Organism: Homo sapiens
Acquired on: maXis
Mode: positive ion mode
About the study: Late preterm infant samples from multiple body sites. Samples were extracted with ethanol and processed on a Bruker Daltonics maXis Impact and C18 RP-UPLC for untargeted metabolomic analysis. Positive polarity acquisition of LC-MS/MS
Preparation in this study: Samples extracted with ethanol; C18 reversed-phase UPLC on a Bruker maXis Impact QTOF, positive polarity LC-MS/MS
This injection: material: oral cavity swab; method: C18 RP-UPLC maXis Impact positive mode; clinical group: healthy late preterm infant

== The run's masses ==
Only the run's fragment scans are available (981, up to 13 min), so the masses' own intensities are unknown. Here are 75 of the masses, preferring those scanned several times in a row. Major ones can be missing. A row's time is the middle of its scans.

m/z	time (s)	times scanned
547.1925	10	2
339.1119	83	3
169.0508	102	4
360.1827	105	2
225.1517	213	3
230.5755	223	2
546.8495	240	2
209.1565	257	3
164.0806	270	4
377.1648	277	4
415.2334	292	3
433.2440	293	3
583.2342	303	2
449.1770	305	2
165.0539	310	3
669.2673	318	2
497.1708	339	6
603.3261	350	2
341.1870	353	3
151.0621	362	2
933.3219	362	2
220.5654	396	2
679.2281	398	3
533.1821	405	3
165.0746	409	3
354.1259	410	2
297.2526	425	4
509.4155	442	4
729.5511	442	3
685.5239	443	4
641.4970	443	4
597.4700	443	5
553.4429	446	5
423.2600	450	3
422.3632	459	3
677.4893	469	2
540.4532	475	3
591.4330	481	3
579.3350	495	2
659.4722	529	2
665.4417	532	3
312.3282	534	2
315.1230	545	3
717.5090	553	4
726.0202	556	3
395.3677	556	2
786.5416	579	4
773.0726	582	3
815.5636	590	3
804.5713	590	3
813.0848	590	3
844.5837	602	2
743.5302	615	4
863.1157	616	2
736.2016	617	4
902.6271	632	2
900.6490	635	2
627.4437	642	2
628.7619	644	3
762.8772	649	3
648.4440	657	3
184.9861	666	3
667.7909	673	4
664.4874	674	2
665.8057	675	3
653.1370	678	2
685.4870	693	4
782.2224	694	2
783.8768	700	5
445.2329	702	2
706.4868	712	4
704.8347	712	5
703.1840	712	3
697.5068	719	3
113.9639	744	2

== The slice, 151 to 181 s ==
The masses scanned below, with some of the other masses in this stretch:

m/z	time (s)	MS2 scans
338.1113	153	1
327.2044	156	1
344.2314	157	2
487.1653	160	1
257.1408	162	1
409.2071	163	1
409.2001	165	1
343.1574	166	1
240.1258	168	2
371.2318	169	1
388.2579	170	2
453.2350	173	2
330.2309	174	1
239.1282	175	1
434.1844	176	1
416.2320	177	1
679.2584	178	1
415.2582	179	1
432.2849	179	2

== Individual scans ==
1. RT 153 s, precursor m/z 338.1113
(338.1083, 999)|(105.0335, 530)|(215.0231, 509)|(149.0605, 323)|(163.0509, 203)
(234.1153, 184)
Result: Best ion formula, uncertain: C18H18NaO5+. What was isolated is the M+1 isotope of that ion. Estimated probability 0.51.

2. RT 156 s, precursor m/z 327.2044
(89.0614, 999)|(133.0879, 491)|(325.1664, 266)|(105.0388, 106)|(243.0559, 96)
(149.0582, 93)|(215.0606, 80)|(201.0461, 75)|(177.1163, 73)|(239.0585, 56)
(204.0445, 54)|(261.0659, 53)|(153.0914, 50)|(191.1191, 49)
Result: [M+H]+ of C14H30O8, probably heptaethylene glycol, OCCOCCOCCOCCOCCOCCOCCO. Estimated probability 0.90. Class: Organooxygen compounds. This scan alone may not settle the call.
Peaks:
  153.0914 C9H13O2+
  149.0582 C9H9O2+
  133.0879 C6H13O3+ from *CCOCCOCCO
  89.0614 C4H9O2+ from *CCOCCO
Candidates for C14H30O8 [M+H]+, with the chance of each:
  heptaethylene glycol, OCCOCCOCCOCCOCCOCCOCCO: 90%
  none of these: 10%

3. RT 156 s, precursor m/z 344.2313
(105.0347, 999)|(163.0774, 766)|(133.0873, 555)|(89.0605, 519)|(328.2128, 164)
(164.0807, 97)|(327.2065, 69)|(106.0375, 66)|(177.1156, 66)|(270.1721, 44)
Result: Elutes with scan 2, and together they fit one molecule, C14H30O8, as [M+H]+ there and [M+NH4]+ here. [M+NH4]+ of C14H30O8, probably heptaethylene glycol, OCCOCCOCCOCCOCCOCCOCCO. Estimated probability 0.88. Class: Organooxygen compounds.
Peaks:
  163.0774 C10H11O2+
  133.0873 C6H13O3+ from *CCOCCOCCO
  105.0347 C7H5O+
  89.0605 C4H9O2+ from *CCOCCO
Candidates for C14H30O8 [M+NH4]+, with the chance of each:
  heptaethylene glycol, OCCOCCOCCOCCOCCOCCOCCO: 88%
  none of these: 12%

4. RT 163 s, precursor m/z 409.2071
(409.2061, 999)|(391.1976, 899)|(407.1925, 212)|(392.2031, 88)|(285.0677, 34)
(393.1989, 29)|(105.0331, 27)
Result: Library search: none. Formula candidates: C23H26FN4O2+, score 0.49; C19H29N4O6+, score 0.12. Mass differences fit H2O to 391.1976.

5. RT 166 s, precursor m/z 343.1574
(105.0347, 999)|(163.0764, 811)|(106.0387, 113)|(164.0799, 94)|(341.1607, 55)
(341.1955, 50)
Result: Tentatively Di(propylene glycol) dibenzoate, CC(COCC(C)OC(=O)c1ccccc1)OC(=O)c1ccccc1 (C20H22O5, [M+H]+). Estimated probability 0.59. Class: Benzene and substituted derivatives.
Peaks:
  163.0764 C10H11O2+
  105.0347 C7H5O+
Candidates for C20H22O5 [M+H]+, with the chance of each:
  Di(propylene glycol) dibenzoate, CC(COCC(C)OC(=O)c1ccccc1)OC(=O)c1ccccc1: 59%
  2-(2-benzoyloxypropoxy)propyl benzoate, CC(COC(=O)c1ccccc1)OCC(C)OC(=O)c1ccccc1: 11%
  3-(3-benzoyloxypropoxy)propyl benzoate, O=C(OCCCOCCCOC(=O)c1ccccc1)c1ccccc1: 10%
  2-(1-benzoyloxypropan-2-yloxy)propyl benzoate, CC(COC(=O)c1ccccc1)OC(C)COC(=O)c1ccccc1: 9%
  none of these: 11%

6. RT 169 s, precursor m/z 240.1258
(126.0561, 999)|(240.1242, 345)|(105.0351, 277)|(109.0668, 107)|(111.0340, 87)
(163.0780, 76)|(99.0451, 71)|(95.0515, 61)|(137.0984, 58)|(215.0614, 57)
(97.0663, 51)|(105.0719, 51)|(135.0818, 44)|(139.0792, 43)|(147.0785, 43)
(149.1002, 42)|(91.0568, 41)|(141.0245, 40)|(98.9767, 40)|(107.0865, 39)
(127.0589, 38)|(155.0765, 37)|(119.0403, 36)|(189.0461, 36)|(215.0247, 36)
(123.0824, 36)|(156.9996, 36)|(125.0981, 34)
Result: Likely formula C12H17NO4 ([M+H]+, ion C12H18NO4+). Estimated probability 0.71.
Peaks:
  240.1242 precursor
  135.0818 C9H11O+
  126.0561 C6H8NO2+
  109.0668 C7H9O+
  105.0719 C8H9+
  105.0351 C7H5O+
  99.0451 C5H7O2+
  97.0663 C6H9O+

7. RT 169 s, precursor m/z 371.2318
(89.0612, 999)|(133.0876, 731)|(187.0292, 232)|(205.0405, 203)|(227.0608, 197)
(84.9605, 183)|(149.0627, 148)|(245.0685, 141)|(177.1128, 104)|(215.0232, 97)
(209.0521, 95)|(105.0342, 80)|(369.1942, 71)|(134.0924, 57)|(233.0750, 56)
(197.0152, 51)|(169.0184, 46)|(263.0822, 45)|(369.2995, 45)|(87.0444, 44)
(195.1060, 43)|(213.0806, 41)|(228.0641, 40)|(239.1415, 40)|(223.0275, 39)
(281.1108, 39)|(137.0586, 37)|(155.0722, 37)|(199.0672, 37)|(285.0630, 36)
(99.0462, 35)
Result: Best ion formula, uncertain: C16H35O9+. This ion alone may not settle the call. Estimated probability 0.77.
Peaks:
  177.1128 C8H17O4+
  133.0876 C6H13O3+
  105.0342 C7H5O+
  89.0612 C4H9O2+
  87.0444 C4H7O2+

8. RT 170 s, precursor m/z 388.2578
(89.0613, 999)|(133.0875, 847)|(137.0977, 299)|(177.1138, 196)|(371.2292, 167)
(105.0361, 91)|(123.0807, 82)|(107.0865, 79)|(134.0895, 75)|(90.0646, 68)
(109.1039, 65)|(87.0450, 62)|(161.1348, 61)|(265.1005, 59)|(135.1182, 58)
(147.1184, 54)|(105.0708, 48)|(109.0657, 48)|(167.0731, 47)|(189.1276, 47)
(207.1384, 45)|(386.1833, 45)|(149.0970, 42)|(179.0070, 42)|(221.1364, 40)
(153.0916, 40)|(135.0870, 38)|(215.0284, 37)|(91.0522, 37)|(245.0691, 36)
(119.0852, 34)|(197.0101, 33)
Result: [M+NH4]+ of C16H34O9, probably Octaethylene glycol, OCCOCCOCCOCCOCCOCCOCCOCCO. Estimated probability 0.82. Class: Organooxygen compounds. This scan alone may not settle the call.
Peaks:
  371.2292 C16H35O9+
  207.1384 C13H19O2+
  189.1276 C13H17O+
  177.1138 C8H17O4+ from *CCOCCOCCOCCO
  149.0970 C10H13O+
  147.1184 C11H15+
  137.0977 C9H13O+
  135.1182 C10H15+
  133.0875 C6H13O3+ from *CCOCCOCCO
  123.0807 C8H11O+
  109.0657 C7H9O+
  107.0865 C8H11+
  105.0708 C8H9+
  89.0613 C4H9O2+ from *CCOCCO
  87.0450 C4H7O2+
Candidates for C16H34O9 [M+NH4]+, with the chance of each:
  Octaethylene glycol, OCCOCCOCCOCCOCCOCCOCCOCCO: 82%
  none of these: 18%

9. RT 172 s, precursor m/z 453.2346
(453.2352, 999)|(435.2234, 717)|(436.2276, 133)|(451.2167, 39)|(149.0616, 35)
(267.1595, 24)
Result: Likely formula C19H34N4O7 ([M+Na]+, ion C19H34N4NaO7+). This ion alone may not settle the call. Estimated probability 0.80.
Peaks:
  453.2352 precursor
  435.2234 C19H32N4NaO6+
  149.0616 C9H9O2+

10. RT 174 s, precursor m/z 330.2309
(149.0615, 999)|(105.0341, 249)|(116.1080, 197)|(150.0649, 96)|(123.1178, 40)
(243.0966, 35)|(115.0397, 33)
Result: Best ion formula, uncertain: C16H30N3O4+. What was isolated is the M+2 isotope of that ion. Estimated probability 0.58.

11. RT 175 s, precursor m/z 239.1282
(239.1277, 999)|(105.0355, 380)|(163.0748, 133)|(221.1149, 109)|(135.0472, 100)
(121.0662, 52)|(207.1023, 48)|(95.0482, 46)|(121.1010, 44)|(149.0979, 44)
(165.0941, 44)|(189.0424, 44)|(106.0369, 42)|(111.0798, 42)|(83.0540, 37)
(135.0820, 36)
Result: Composition C13H19O4+; not identified further. Estimated probability 0.98. Class: Benzene and substituted derivatives. This scan alone may not settle the call.
Peaks:
  239.1277 precursor
  207.1023 C12H15O3+
  163.0748 C10H11O2+
  149.0979 C10H13O+
  135.0820 C9H11O+
  121.1010 C9H13+
  121.0662 C8H9O+
  111.0798 C7H11O+
  105.0355 C7H5O+
  95.0482 C6H7O+

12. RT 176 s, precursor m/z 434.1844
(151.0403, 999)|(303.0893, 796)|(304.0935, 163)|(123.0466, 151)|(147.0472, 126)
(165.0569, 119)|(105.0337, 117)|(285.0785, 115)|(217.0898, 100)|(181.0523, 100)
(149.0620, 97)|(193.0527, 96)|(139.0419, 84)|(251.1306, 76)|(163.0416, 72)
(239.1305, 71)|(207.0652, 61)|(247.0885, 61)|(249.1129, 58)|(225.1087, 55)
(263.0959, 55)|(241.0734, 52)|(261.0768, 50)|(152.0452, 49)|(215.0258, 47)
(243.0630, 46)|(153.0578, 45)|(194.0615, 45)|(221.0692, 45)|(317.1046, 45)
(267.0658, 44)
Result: Best ion formula, uncertain: C22H28NO8+. Estimated probability 0.66.
Peaks:
  317.1046 C17H17O6+
  261.0768 C14H13O5+
  249.1129 C14H17O4+
  243.0630 C14H11O4+
  207.0652 C11H11O4+
  194.0615 C13H8NO+
  151.0403 C8H7O3+
  105.0337 C7H5O+

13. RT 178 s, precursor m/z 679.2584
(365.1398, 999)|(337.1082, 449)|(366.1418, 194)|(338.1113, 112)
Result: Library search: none. Formula candidates: C33H43O15+, score 0.45; C31H44NaO15+, score 0.12.

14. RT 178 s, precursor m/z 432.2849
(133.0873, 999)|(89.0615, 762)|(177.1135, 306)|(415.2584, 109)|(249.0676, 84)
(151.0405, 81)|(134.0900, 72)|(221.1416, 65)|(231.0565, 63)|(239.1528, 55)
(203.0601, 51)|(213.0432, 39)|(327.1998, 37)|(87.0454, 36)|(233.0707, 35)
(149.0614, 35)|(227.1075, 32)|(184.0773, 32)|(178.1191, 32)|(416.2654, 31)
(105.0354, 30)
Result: [M+NH4]+ of C18H38O10, probably Nonaethylene glycol, OCCOCCOCCOCCOCCOCCOCCOCCOCCO. Estimated probability 0.85.
Peaks:
  415.2584 C18H39O10+
  177.1135 C8H17O4+ from *CCOCCOCCOCCO
  151.0405 C8H7O3+
  133.0873 C6H13O3+ from *CCOCCOCCO
  89.0615 C4H9O2+ from *CCOCCO
Candidates for C18H38O10 [M+NH4]+, with the chance of each:
  Nonaethylene glycol, OCCOCCOCCOCCOCCOCCOCCOCCOCCO: 85%
  none of these: 15%

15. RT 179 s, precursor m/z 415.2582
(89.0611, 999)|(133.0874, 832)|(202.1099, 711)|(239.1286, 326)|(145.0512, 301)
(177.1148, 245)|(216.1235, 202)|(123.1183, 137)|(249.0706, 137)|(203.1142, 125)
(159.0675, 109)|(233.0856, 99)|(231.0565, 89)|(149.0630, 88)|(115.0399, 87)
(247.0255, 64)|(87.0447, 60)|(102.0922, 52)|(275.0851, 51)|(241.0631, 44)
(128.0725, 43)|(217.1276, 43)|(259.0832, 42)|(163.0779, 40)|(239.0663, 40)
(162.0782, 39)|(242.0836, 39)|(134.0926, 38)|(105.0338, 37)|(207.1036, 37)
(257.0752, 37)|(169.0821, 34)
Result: Appears at about the same time as scan 14, and the two masses fit one molecule, C18H38O10, as [M+NH4]+ there and [M+H]+ here. [M+H]+ of C18H38O10, probably Nonaethylene glycol, OCCOCCOCCOCCOCCOCCOCCOCCOCCO. Estimated probability 0.77.
Peaks:
  145.0512 C6H9O4+
  133.0874 C6H13O3+ from *CCOCCOCCO
  123.1183 C9H15+
  115.0399 C5H7O3+
  89.0611 C4H9O2+ from *CCOCCO
  87.0447 C4H7O2+
Candidates for C18H38O10 [M+H]+, with the chance of each:
  Nonaethylene glycol, OCCOCCOCCOCCOCCOCCOCCOCCOCCO: 77%
  none of these: 23%

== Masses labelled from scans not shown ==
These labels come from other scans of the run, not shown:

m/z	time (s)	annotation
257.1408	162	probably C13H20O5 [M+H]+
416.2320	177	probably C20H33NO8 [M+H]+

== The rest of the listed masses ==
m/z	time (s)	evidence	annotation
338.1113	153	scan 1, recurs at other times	perhaps an isotope peak of C18H18NaO5+ (perhaps background, or a peak's tail)
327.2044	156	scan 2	likely heptaethylene glycol, C14H30O8 [M+H]+, usually a lab contaminant
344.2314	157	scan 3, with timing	probably [M+NH4]+ of the molecule that gives 327.2044 (likely heptaethylene glycol), usually a lab contaminant
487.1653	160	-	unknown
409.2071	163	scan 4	unknown
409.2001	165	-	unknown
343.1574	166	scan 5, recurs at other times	tentatively Di(propylene glycol) dibenzoate, C20H22O5 [M+H]+, usually a lab contaminant (perhaps background, or a peak's tail)
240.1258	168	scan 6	probably C12H17NO4 [M+H]+
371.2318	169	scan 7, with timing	probably [M+H]+ of the molecule that gives 388.2579 (likely Octaethylene glycol), usually a lab contaminant
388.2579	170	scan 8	likely Octaethylene glycol, C16H34O9 [M+NH4]+, usually a lab contaminant
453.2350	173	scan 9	probably C19H34N4O7 [M+Na]+
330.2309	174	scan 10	perhaps an isotope peak of C16H30N3O4+
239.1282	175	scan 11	probably C13H19O4+
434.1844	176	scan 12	tentatively C22H28NO8+
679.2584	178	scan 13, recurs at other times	unknown (perhaps background, or a peak's tail)
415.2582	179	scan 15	likely Nonaethylene glycol, C18H38O10 [M+H]+, usually a lab contaminant
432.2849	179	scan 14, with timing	probably [M+NH4]+ of the molecule that gives 415.2582 (likely Nonaethylene glycol), usually a lab contaminant

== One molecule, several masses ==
- At 156 s, 2 masses probably come from one molecule, likely heptaethylene glycol (C14H30O8), usually a lab contaminant: 327.2044 [M+H]+ and 344.2314 [M+NH4]+.
- At 170 s, 2 masses probably come from one molecule, likely Octaethylene glycol (C16H34O9), usually a lab contaminant: 388.2579 [M+NH4]+ and 371.2318 [M+H]+.
- At 179 s, 2 masses probably come from one molecule, likely Nonaethylene glycol (C18H38O10), usually a lab contaminant: 415.2582 [M+H]+ and 432.2849 [M+NH4]+.